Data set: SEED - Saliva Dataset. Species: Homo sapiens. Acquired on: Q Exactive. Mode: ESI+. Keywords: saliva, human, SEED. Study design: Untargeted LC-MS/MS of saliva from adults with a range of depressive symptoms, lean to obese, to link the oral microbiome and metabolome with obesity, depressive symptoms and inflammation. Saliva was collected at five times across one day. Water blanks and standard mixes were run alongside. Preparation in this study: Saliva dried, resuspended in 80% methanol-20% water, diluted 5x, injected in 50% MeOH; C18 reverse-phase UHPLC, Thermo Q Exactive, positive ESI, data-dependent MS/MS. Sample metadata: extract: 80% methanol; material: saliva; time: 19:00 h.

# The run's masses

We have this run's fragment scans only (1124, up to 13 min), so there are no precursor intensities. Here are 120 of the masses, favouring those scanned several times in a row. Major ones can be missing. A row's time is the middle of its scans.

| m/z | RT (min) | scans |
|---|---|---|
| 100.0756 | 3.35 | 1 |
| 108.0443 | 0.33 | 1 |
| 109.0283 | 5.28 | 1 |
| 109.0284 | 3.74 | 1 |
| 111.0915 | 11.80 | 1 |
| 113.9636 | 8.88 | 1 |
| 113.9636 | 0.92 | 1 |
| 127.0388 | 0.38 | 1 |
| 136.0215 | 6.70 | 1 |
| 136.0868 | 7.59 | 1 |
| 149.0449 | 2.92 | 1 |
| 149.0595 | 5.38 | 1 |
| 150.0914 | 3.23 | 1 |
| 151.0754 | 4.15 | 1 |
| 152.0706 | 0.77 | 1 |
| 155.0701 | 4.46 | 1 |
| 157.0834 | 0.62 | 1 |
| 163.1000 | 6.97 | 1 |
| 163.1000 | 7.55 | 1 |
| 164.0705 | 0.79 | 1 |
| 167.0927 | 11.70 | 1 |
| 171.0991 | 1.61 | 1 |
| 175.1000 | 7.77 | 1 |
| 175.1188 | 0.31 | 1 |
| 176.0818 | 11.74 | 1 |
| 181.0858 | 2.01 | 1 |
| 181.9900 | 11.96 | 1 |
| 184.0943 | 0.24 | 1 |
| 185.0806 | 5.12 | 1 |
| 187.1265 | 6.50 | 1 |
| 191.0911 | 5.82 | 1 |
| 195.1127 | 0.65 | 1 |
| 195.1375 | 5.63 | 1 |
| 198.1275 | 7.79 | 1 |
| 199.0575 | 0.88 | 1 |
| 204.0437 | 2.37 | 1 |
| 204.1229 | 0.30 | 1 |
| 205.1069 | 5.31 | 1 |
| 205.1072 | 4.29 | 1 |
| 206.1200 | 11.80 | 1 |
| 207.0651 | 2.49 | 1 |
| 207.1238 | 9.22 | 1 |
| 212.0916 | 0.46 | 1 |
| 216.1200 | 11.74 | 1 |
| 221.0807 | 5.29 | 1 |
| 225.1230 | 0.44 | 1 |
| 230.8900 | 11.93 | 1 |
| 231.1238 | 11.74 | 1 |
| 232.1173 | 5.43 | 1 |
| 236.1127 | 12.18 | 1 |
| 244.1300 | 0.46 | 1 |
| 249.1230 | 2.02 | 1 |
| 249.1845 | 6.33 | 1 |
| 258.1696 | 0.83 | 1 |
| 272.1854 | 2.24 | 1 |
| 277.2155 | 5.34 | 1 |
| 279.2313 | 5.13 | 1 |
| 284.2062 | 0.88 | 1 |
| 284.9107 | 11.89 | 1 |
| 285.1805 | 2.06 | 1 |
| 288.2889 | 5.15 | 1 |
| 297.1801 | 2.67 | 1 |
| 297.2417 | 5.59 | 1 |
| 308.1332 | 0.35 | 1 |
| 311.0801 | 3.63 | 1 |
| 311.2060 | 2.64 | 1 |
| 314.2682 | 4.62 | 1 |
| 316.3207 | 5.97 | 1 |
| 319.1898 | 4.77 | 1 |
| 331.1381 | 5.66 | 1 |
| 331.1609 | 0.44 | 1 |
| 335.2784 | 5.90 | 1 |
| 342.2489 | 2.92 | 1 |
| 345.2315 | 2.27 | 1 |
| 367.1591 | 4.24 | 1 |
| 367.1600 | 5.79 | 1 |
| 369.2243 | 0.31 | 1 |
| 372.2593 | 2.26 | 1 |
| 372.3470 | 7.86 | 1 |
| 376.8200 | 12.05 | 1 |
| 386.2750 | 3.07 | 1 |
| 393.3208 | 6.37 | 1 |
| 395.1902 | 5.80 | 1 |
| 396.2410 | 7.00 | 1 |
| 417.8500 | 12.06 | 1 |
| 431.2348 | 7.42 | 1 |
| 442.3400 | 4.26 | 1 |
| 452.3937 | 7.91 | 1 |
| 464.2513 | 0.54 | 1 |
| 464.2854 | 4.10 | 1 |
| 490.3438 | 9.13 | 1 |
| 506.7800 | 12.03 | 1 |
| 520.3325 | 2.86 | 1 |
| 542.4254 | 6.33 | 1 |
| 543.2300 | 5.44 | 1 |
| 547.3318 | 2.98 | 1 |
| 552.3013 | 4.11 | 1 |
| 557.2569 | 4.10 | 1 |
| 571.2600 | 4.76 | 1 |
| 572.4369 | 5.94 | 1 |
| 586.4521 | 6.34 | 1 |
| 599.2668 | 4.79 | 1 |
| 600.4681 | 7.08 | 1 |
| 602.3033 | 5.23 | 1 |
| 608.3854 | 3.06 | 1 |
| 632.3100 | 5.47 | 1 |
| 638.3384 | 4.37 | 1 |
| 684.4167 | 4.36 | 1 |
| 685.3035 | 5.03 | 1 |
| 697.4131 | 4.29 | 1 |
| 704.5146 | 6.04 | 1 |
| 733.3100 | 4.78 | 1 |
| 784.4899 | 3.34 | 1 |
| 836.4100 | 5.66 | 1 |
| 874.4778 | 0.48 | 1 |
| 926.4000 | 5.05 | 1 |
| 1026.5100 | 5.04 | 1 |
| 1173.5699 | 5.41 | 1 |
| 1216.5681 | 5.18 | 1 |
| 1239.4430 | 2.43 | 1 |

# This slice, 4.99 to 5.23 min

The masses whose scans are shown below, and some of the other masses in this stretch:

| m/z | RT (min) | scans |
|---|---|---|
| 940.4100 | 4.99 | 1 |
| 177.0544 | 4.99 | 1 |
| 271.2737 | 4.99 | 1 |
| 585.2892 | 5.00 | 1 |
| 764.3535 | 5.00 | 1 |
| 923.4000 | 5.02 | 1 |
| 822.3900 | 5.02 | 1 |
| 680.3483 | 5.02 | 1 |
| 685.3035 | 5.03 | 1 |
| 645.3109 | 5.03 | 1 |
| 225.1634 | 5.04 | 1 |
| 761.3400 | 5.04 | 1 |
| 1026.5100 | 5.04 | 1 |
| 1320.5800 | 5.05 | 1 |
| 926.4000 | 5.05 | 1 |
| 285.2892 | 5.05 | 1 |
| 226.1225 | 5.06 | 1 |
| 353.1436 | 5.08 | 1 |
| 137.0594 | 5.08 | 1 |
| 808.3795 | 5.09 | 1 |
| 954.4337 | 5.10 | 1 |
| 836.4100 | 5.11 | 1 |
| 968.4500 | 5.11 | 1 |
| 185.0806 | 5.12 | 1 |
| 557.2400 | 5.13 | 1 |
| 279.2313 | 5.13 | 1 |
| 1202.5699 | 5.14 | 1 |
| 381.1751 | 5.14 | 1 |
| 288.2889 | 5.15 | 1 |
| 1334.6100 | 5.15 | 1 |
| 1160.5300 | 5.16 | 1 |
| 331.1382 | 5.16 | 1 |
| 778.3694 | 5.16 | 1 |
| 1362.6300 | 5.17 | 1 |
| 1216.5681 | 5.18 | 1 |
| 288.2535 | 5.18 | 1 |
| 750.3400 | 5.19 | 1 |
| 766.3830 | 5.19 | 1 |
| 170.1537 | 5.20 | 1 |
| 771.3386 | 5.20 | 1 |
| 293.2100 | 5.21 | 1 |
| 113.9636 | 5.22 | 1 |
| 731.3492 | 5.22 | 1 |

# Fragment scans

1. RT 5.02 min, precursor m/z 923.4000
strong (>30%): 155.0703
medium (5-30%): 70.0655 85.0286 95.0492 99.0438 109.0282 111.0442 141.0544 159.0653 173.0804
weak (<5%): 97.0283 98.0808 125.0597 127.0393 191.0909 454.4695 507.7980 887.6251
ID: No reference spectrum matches. Formula: undetermined. Low-mass fragments fit 159.0653 C7H11O4+, 155.0703 C8H11O3+, 141.0544 C7H9O3+, 111.0442 C6H7O2+, 109.0282 C6H5O2+, 99.0438 C5H7O2+, 95.0492 C6H7O+, 85.0286 C4H5O2+, 70.0655 C4H8N+.

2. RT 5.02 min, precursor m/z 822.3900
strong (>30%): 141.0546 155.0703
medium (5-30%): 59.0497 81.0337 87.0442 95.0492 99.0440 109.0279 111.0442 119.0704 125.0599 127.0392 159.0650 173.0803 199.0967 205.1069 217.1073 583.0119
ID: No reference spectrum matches. Formula: undetermined. Low-mass fragments fit 159.0650 C7H11O4+, 155.0703 C8H11O3+, 141.0546 C7H9O3+, 127.0392 C6H7O3+, 125.0599 C7H9O2+, 119.0704 C5H11O3+, 111.0442 C6H7O2+, 99.0440 C5H7O2+, 95.0492 C6H7O+, 87.0442 C4H7O2+, 81.0337 C5H5O+, 59.0497 C3H7O+.

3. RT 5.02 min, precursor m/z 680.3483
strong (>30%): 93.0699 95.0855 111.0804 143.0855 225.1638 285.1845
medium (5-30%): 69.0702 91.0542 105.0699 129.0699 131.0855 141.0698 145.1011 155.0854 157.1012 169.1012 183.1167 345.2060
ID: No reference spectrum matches. Candidate ion formulas, none certain: C31H54NO15+ 0.77. If right, neutral C31H50O15, [M+NH4]+. Assuming C31H54NO15+: fragment formulas: 345.2060 C21H29O4+, 285.1845 C19H25O2+, 225.1638 C17H21+, 183.1167 C14H15+, 169.1012 C13H13+, 157.1012 C12H13+, 155.0854 C12H11+, 145.1011 C11H13+, 143.0855 C11H11+, 141.0698 C11H9+, 131.0855 C10H11+, 129.0699 C10H9+, 111.0804 C7H11O+, 105.0699 C8H9+, 95.0855 C7H11+, 93.0699 C7H9+, 91.0542 C7H7+, 69.0702 C5H9+.

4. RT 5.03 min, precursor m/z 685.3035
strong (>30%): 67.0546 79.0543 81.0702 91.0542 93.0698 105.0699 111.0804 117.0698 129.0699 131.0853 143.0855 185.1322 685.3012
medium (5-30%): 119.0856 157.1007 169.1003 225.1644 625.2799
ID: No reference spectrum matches. Candidate ion formulas, none certain: C28H49N2O17+ 0.20; C33H49O15+ 0.19. Low-mass fragments fit 157.1007 C12H13+, 143.0855 C11H11+, 131.0853 C10H11+, 129.0699 C10H9+, 119.0856 C9H11+, 117.0698 C9H9+, 111.0804 C7H11O+, 105.0699 C8H9+, 93.0698 C7H9+, 91.0542 C7H7+, 81.0702 C6H9+, 79.0543 C6H7+, 67.0546 C5H7+.

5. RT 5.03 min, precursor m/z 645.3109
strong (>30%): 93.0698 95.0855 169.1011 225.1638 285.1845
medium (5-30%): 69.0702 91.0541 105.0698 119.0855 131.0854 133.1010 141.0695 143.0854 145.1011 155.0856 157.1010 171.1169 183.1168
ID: Best ion formula, uncertain: C31H49O14+. Estimated probability 0.65.
Fragment ions:
  285.1845: C19H25O2+
  225.1638: C17H21+
  183.1168: C14H15+
  171.1169: C13H15+
  169.1011: C13H13+
  157.1010: C12H13+
  155.0856: C12H11+
  145.1011: C11H13+
  143.0854: C11H11+
  141.0695: C11H9+
  133.1010: C10H13+
  131.0854: C10H11+
  119.0855: C9H11+
  105.0698: C8H9+
  95.0855: C7H11+
  93.0698: C7H9+
  91.0541: C7H7+
  69.0702: C5H9+

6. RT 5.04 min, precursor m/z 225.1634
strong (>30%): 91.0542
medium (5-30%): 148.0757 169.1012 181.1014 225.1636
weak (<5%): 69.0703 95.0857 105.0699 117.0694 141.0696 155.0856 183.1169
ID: The ion is C17H21+. Estimated probability 0.96.
Fragment ions:
  225.1636: C17H21+ (precursor)
  183.1169: C14H15+ loss of C3H6
  181.1014: C14H13+ loss of C3H8
  169.1012: C13H13+ loss of C4H8
  91.0542: C7H7+

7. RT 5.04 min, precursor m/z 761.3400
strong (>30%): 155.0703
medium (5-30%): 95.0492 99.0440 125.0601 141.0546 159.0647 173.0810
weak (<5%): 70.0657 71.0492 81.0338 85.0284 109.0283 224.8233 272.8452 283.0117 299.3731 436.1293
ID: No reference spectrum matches. Formula: undetermined. Low-mass fragments fit 173.0810 C8H13O4+, 155.0703 C8H11O3+, 141.0546 C7H9O3+, 125.0601 C7H9O2+, 99.0440 C5H7O2+, 95.0492 C6H7O+.

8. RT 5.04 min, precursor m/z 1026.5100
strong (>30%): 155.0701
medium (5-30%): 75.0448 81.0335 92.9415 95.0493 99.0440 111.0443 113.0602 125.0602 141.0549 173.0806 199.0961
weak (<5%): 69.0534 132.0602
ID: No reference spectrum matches. Formula: undetermined. Low-mass fragments fit 155.0701 C8H11O3+, 141.0549 C7H9O3+, 125.0602 C7H9O2+, 113.0602 C6H9O2+, 111.0443 C6H7O2+, 99.0440 C5H7O2+, 95.0493 C6H7O+, 81.0335 C5H5O+.

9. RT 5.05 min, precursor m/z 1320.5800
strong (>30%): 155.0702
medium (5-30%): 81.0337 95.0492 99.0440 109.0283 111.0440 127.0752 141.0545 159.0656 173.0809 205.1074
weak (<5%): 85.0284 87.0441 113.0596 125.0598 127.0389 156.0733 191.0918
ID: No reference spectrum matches. Formula: undetermined. Low-mass fragments fit 173.0809 C8H13O4+, 155.0702 C8H11O3+, 141.0545 C7H9O3+, 127.0752 C7H11O2+, 111.0440 C6H7O2+, 109.0283 C6H5O2+, 99.0440 C5H7O2+, 95.0492 C6H7O+, 81.0337 C5H5O+.

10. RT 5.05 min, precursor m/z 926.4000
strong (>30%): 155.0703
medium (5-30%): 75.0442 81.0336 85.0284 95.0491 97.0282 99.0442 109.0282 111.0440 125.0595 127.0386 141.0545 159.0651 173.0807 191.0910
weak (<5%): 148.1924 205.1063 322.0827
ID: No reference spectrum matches. Formula: undetermined. Low-mass fragments fit 159.0651 C7H11O4+, 155.0703 C8H11O3+, 141.0545 C7H9O3+, 127.0386 C6H7O3+, 125.0595 C7H9O2+, 111.0440 C6H7O2+, 109.0282 C6H5O2+, 99.0442 C5H7O2+, 97.0282 C5H5O2+, 95.0491 C6H7O+, 85.0284 C4H5O2+, 81.0336 C5H5O+, 75.0442 C3H7O2+.

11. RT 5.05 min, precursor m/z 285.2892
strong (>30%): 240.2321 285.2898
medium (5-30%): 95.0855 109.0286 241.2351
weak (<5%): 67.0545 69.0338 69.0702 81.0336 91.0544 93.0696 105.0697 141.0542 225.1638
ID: [M+H]+ of C17H36N2O; a weak lead is N-[3-(Dimethylamino)propyl]dodecanamide, CCCCCCCCCCCC(=O)NCCCN(C)C or something close to it. Estimated probability 0.64.
Possible structures for C17H36N2O [M+H]+ (probability):
  N-[3-(Dimethylamino)propyl]dodecanamide, CCCCCCCCCCCC(=O)NCCCN(C)C 0.29
  other 0.71
Fragment ions:
  285.2898: C17H37N2O+ (precursor)
  240.2321: C15H30NO+ loss of C2H7N
  95.0855: C7H11+
  93.0696: C7H9+
  91.0544: C7H7+

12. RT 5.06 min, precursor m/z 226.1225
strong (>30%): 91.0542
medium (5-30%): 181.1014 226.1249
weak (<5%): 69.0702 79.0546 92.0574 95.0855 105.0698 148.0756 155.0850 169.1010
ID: The ion is C15H16NO+. Estimated probability 1.00.
Fragment ions:
  226.1249: C15H16NO+ (precursor)
  181.1014: C14H13+ loss of CH3NO
  91.0542: C7H7+

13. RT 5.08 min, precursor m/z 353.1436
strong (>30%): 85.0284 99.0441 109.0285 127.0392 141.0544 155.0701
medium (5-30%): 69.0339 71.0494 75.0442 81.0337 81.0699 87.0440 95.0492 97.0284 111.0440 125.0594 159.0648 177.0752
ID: The ion is C14H25O10+. Estimated probability 0.94.
Fragment ions:
  177.0752: C7H13O5+
  159.0648: C7H11O4+
  155.0701: C8H11O3+
  141.0544: C7H9O3+
  127.0392: C6H7O3+
  125.0594: C7H9O2+
  111.0440: C6H7O2+
  109.0285: C6H5O2+
  99.0441: C5H7O2+
  97.0284: C5H5O2+
  95.0492: C6H7O+
  87.0440: C4H7O2+
  85.0284: C4H5O2+
  81.0699: C6H9+
  81.0337: C5H5O+
  75.0442: C3H7O2+
  71.0494: C4H7O+
  69.0339: C4H5O+

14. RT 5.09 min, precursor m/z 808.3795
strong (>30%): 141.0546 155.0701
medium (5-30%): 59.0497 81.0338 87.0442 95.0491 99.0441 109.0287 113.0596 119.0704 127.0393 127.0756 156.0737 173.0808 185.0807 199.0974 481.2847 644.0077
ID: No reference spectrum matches. Formula: undetermined. Low-mass fragments fit 173.0808 C8H13O4+, 155.0701 C8H11O3+, 141.0546 C7H9O3+, 127.0756 C7H11O2+, 127.0393 C6H7O3+, 119.0704 C5H11O3+, 113.0596 C6H9O2+, 109.0287 C6H5O2+, 99.0441 C5H7O2+, 95.0491 C6H7O+, 87.0442 C4H7O2+, 81.0338 C5H5O+, 59.0497 C3H7O+.

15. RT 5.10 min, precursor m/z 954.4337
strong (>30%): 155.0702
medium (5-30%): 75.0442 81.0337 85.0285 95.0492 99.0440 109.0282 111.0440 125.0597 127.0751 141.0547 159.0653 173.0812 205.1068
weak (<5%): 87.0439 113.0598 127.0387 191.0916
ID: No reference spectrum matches. Formula: undetermined. Low-mass fragments fit 159.0653 C7H11O4+, 155.0702 C8H11O3+, 141.0547 C7H9O3+, 127.0751 C7H11O2+, 125.0597 C7H9O2+, 111.0440 C6H7O2+, 109.0282 C6H5O2+, 99.0440 C5H7O2+, 95.0492 C6H7O+, 85.0285 C4H5O2+, 81.0337 C5H5O+, 75.0442 C3H7O2+.

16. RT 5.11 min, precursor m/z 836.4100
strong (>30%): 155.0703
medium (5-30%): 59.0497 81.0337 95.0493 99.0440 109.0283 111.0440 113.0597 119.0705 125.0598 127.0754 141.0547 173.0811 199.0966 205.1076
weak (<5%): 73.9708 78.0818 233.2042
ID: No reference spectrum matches. Formula: undetermined. Low-mass fragments fit 173.0811 C8H13O4+, 155.0703 C8H11O3+, 141.0547 C7H9O3+, 127.0754 C7H11O2+, 125.0598 C7H9O2+, 119.0705 C5H11O3+, 113.0597 C6H9O2+, 111.0440 C6H7O2+, 109.0283 C6H5O2+, 99.0440 C5H7O2+, 95.0493 C6H7O+, 81.0337 C5H5O+, 59.0497 C3H7O+.

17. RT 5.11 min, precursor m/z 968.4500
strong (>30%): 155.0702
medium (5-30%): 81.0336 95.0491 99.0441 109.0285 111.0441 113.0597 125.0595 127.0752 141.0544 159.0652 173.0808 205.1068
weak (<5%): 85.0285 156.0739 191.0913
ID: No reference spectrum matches. Formula: undetermined. Low-mass fragments fit 173.0808 C8H13O4+, 159.0652 C7H11O4+, 155.0702 C8H11O3+, 141.0544 C7H9O3+, 127.0752 C7H11O2+, 125.0595 C7H9O2+, 113.0597 C6H9O2+, 111.0441 C6H7O2+, 109.0285 C6H5O2+, 99.0441 C5H7O2+, 95.0491 C6H7O+, 81.0336 C5H5O+.

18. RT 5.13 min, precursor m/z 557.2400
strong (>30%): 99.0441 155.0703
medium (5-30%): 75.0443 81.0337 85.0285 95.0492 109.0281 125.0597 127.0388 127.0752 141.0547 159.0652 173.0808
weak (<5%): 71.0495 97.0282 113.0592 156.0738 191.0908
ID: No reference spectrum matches. Formula: undetermined. Low-mass fragments fit 173.0808 C8H13O4+, 159.0652 C7H11O4+, 155.0703 C8H11O3+, 141.0547 C7H9O3+, 127.0752 C7H11O2+, 127.0388 C6H7O3+, 125.0597 C7H9O2+, 109.0281 C6H5O2+, 99.0441 C5H7O2+, 95.0492 C6H7O+, 85.0285 C4H5O2+, 81.0337 C5H5O+, 75.0443 C3H7O2+.

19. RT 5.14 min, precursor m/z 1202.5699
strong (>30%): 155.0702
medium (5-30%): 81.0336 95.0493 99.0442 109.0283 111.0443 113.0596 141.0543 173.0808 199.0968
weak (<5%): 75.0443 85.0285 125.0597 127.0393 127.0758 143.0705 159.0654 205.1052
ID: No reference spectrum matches. Formula: undetermined. Low-mass fragments fit 173.0808 C8H13O4+, 155.0702 C8H11O3+, 141.0543 C7H9O3+, 113.0596 C6H9O2+, 111.0443 C6H7O2+, 109.0283 C6H5O2+, 99.0442 C5H7O2+, 95.0493 C6H7O+, 81.0336 C5H5O+.

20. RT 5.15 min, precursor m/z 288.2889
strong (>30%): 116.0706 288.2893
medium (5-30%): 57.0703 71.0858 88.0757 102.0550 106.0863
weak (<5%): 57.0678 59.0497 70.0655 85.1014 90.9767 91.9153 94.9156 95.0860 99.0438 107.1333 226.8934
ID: The ion is C17H38NO2+.

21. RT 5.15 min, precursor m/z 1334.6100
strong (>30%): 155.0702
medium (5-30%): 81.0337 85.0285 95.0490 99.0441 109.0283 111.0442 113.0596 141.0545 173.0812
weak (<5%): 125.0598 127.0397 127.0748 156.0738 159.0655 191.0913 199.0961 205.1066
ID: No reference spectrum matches. Formula: undetermined. Low-mass fragments fit 155.0702 C8H11O3+, 141.0545 C7H9O3+, 113.0596 C6H9O2+, 111.0442 C6H7O2+, 109.0283 C6H5O2+, 99.0441 C5H7O2+, 95.0490 C6H7O+, 85.0285 C4H5O2+, 81.0337 C5H5O+.

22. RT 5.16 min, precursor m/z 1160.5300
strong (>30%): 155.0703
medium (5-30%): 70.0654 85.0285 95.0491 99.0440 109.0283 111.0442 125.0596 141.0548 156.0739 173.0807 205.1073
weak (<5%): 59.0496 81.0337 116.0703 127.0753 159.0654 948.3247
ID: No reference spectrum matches. Formula: undetermined. Low-mass fragments fit 155.0703 C8H11O3+, 141.0548 C7H9O3+, 125.0596 C7H9O2+, 111.0442 C6H7O2+, 109.0283 C6H5O2+, 99.0440 C5H7O2+, 95.0491 C6H7O+, 85.0285 C4H5O2+, 70.0654 C4H8N+.

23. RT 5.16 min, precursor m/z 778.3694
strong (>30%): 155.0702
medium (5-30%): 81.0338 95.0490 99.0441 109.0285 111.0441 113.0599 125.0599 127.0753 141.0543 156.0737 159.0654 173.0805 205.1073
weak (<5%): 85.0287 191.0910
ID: Best ion formula, uncertain: C32H60NO20+. Estimated probability 0.66.
Fragment ions:
  205.1073: C9H17O5+
  173.0805: C8H13O4+
  159.0654: C7H11O4+
  155.0702: C8H11O3+
  141.0543: C7H9O3+
  127.0753: C7H11O2+
  125.0599: C7H9O2+
  113.0599: C6H9O2+
  111.0441: C6H7O2+
  109.0285: C6H5O2+
  99.0441: C5H7O2+
  95.0490: C6H7O+
  81.0338: C5H5O+

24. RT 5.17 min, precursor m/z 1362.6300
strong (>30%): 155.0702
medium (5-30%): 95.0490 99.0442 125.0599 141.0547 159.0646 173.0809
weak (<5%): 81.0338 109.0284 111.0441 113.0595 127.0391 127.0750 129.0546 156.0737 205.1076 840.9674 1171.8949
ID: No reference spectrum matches. Formula: undetermined. Low-mass fragments fit 173.0809 C8H13O4+, 155.0702 C8H11O3+, 141.0547 C7H9O3+, 125.0599 C7H9O2+, 99.0442 C5H7O2+, 95.0490 C6H7O+.

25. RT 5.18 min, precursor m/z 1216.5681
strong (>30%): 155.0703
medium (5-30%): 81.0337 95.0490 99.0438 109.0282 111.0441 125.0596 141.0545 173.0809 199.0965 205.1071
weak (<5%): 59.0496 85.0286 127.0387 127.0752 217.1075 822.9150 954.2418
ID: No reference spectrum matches. Formula: undetermined. Low-mass fragments fit 173.0809 C8H13O4+, 155.0703 C8H11O3+, 141.0545 C7H9O3+, 125.0596 C7H9O2+, 111.0441 C6H7O2+, 109.0282 C6H5O2+, 99.0438 C5H7O2+, 95.0490 C6H7O+, 81.0337 C5H5O+.

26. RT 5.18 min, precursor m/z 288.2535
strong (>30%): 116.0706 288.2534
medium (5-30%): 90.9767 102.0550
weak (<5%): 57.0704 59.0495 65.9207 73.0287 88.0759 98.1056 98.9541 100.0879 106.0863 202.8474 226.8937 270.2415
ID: [M+H]+ of C16H33NO3; probably 2-(dodecylamino)-3-hydroxybutanoic acid, CCCCCCCCCCCCNC(C(=O)O)C(C)O or a near isomer. Estimated probability 0.79.
Possible structures for C16H33NO3 [M+H]+ (probability):
  2-(dodecylamino)-3-hydroxybutanoic acid, CCCCCCCCCCCCNC(C(=O)O)C(C)O 0.35
  3-[2-hydroxydodecyl(methyl)amino]propanoic acid, CCCCCCCCCCC(O)CN(C)CCC(=O)O 0.06
  other 0.59
Fragment ions:
  288.2534: C16H34NO3+ (precursor)
  116.0706: C5H10NO2+
  106.0863: C4H12NO2+
  102.0550: C4H8NO2+
  73.0287: C3H5O2+
  59.0495: C3H7O+
  57.0704: C4H9+

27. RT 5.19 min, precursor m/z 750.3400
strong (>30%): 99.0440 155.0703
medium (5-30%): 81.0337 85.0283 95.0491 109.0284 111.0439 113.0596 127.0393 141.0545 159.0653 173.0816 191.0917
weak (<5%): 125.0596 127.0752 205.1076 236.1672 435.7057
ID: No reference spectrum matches. Formula: undetermined. Low-mass fragments fit 159.0653 C7H11O4+, 155.0703 C8H11O3+, 141.0545 C7H9O3+, 127.0393 C6H7O3+, 113.0596 C6H9O2+, 111.0439 C6H7O2+, 109.0284 C6H5O2+, 99.0440 C5H7O2+, 95.0491 C6H7O+, 85.0283 C4H5O2+, 81.0337 C5H5O+.

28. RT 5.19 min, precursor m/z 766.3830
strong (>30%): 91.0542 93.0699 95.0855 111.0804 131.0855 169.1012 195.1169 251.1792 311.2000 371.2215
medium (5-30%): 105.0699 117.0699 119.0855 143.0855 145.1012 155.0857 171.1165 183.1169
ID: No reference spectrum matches. Formula: undetermined. Low-mass fragments fit 171.1165 C13H15+, 169.1012 C13H13+, 155.0857 C12H11+, 145.1012 C11H13+, 143.0855 C11H11+, 131.0855 C10H11+, 119.0855 C9H11+, 117.0699 C9H9+, 111.0804 C7H11O+, 105.0699 C8H9+, 95.0855 C7H11+, 93.0699 C7H9+, 91.0542 C7H7+.

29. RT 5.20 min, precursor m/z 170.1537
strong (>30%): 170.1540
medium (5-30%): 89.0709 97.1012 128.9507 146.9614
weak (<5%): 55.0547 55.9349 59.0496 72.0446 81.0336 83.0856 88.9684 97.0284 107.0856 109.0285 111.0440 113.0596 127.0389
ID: Best ion formula, uncertain: C10H20NO+.

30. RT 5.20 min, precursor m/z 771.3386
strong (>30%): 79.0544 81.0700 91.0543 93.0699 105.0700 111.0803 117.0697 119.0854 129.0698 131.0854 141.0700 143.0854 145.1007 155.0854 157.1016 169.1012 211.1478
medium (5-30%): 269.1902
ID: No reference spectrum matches. Formula: undetermined. Low-mass fragments fit 169.1012 C13H13+, 157.1016 C12H13+, 155.0854 C12H11+, 145.1007 C11H13+, 143.0854 C11H11+, 141.0700 C11H9+, 131.0854 C10H11+, 129.0698 C10H9+, 119.0854 C9H11+, 117.0697 C9H9+, 111.0803 C7H11O+, 105.0700 C8H9+, 93.0699 C7H9+, 91.0543 C7H7+, 81.0700 C6H9+, 79.0544 C6H7+.

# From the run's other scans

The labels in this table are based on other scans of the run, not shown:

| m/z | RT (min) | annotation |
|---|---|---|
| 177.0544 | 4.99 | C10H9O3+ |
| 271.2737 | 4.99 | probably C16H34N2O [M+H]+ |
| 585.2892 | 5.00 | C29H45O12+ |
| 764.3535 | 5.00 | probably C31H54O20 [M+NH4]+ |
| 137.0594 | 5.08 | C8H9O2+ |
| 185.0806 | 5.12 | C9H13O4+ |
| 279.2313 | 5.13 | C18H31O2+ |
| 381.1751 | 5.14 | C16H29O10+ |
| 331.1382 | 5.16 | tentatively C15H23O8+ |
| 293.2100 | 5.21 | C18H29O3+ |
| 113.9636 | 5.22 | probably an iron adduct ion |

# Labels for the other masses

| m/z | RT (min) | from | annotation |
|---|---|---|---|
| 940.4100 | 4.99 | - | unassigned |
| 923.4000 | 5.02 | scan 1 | unassigned |
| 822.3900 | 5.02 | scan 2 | unassigned |
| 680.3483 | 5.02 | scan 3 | unassigned |
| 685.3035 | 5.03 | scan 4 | unassigned |
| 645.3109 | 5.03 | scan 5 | tentatively C31H49O14+ |
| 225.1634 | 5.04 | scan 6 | C17H21+ |
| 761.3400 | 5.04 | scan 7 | unassigned |
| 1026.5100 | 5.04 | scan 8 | unassigned |
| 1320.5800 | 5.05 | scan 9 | unassigned |
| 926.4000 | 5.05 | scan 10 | unassigned |
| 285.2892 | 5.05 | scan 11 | tentatively N-[3-(Dimethylamino)propyl]dodecanamide or an isomer, C17H36N2O [M+H]+, usually a lab contaminant |
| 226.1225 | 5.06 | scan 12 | C15H16NO+ |
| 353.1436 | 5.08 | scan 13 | C14H25O10+ |
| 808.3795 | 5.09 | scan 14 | unassigned |
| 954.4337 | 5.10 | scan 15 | unassigned |
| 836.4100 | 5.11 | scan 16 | unassigned |
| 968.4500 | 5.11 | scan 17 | unassigned |
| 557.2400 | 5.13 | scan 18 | unassigned |
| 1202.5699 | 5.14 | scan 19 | unassigned |
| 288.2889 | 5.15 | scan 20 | probably C17H38NO2+ |
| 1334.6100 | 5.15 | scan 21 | unassigned |
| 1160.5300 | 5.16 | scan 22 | unassigned |
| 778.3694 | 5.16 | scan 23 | tentatively C32H60NO20+ |
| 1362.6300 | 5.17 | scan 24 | unassigned |
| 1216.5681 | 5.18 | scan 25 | unassigned |
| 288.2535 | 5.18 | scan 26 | likely 2-(dodecylamino)-3-hydroxybutanoic acid or an isomer, C16H33NO3 [M+H]+ |
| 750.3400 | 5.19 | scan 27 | unassigned |
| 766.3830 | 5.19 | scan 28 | unassigned |
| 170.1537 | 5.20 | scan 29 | tentatively C10H20NO+ |
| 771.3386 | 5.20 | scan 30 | unassigned |
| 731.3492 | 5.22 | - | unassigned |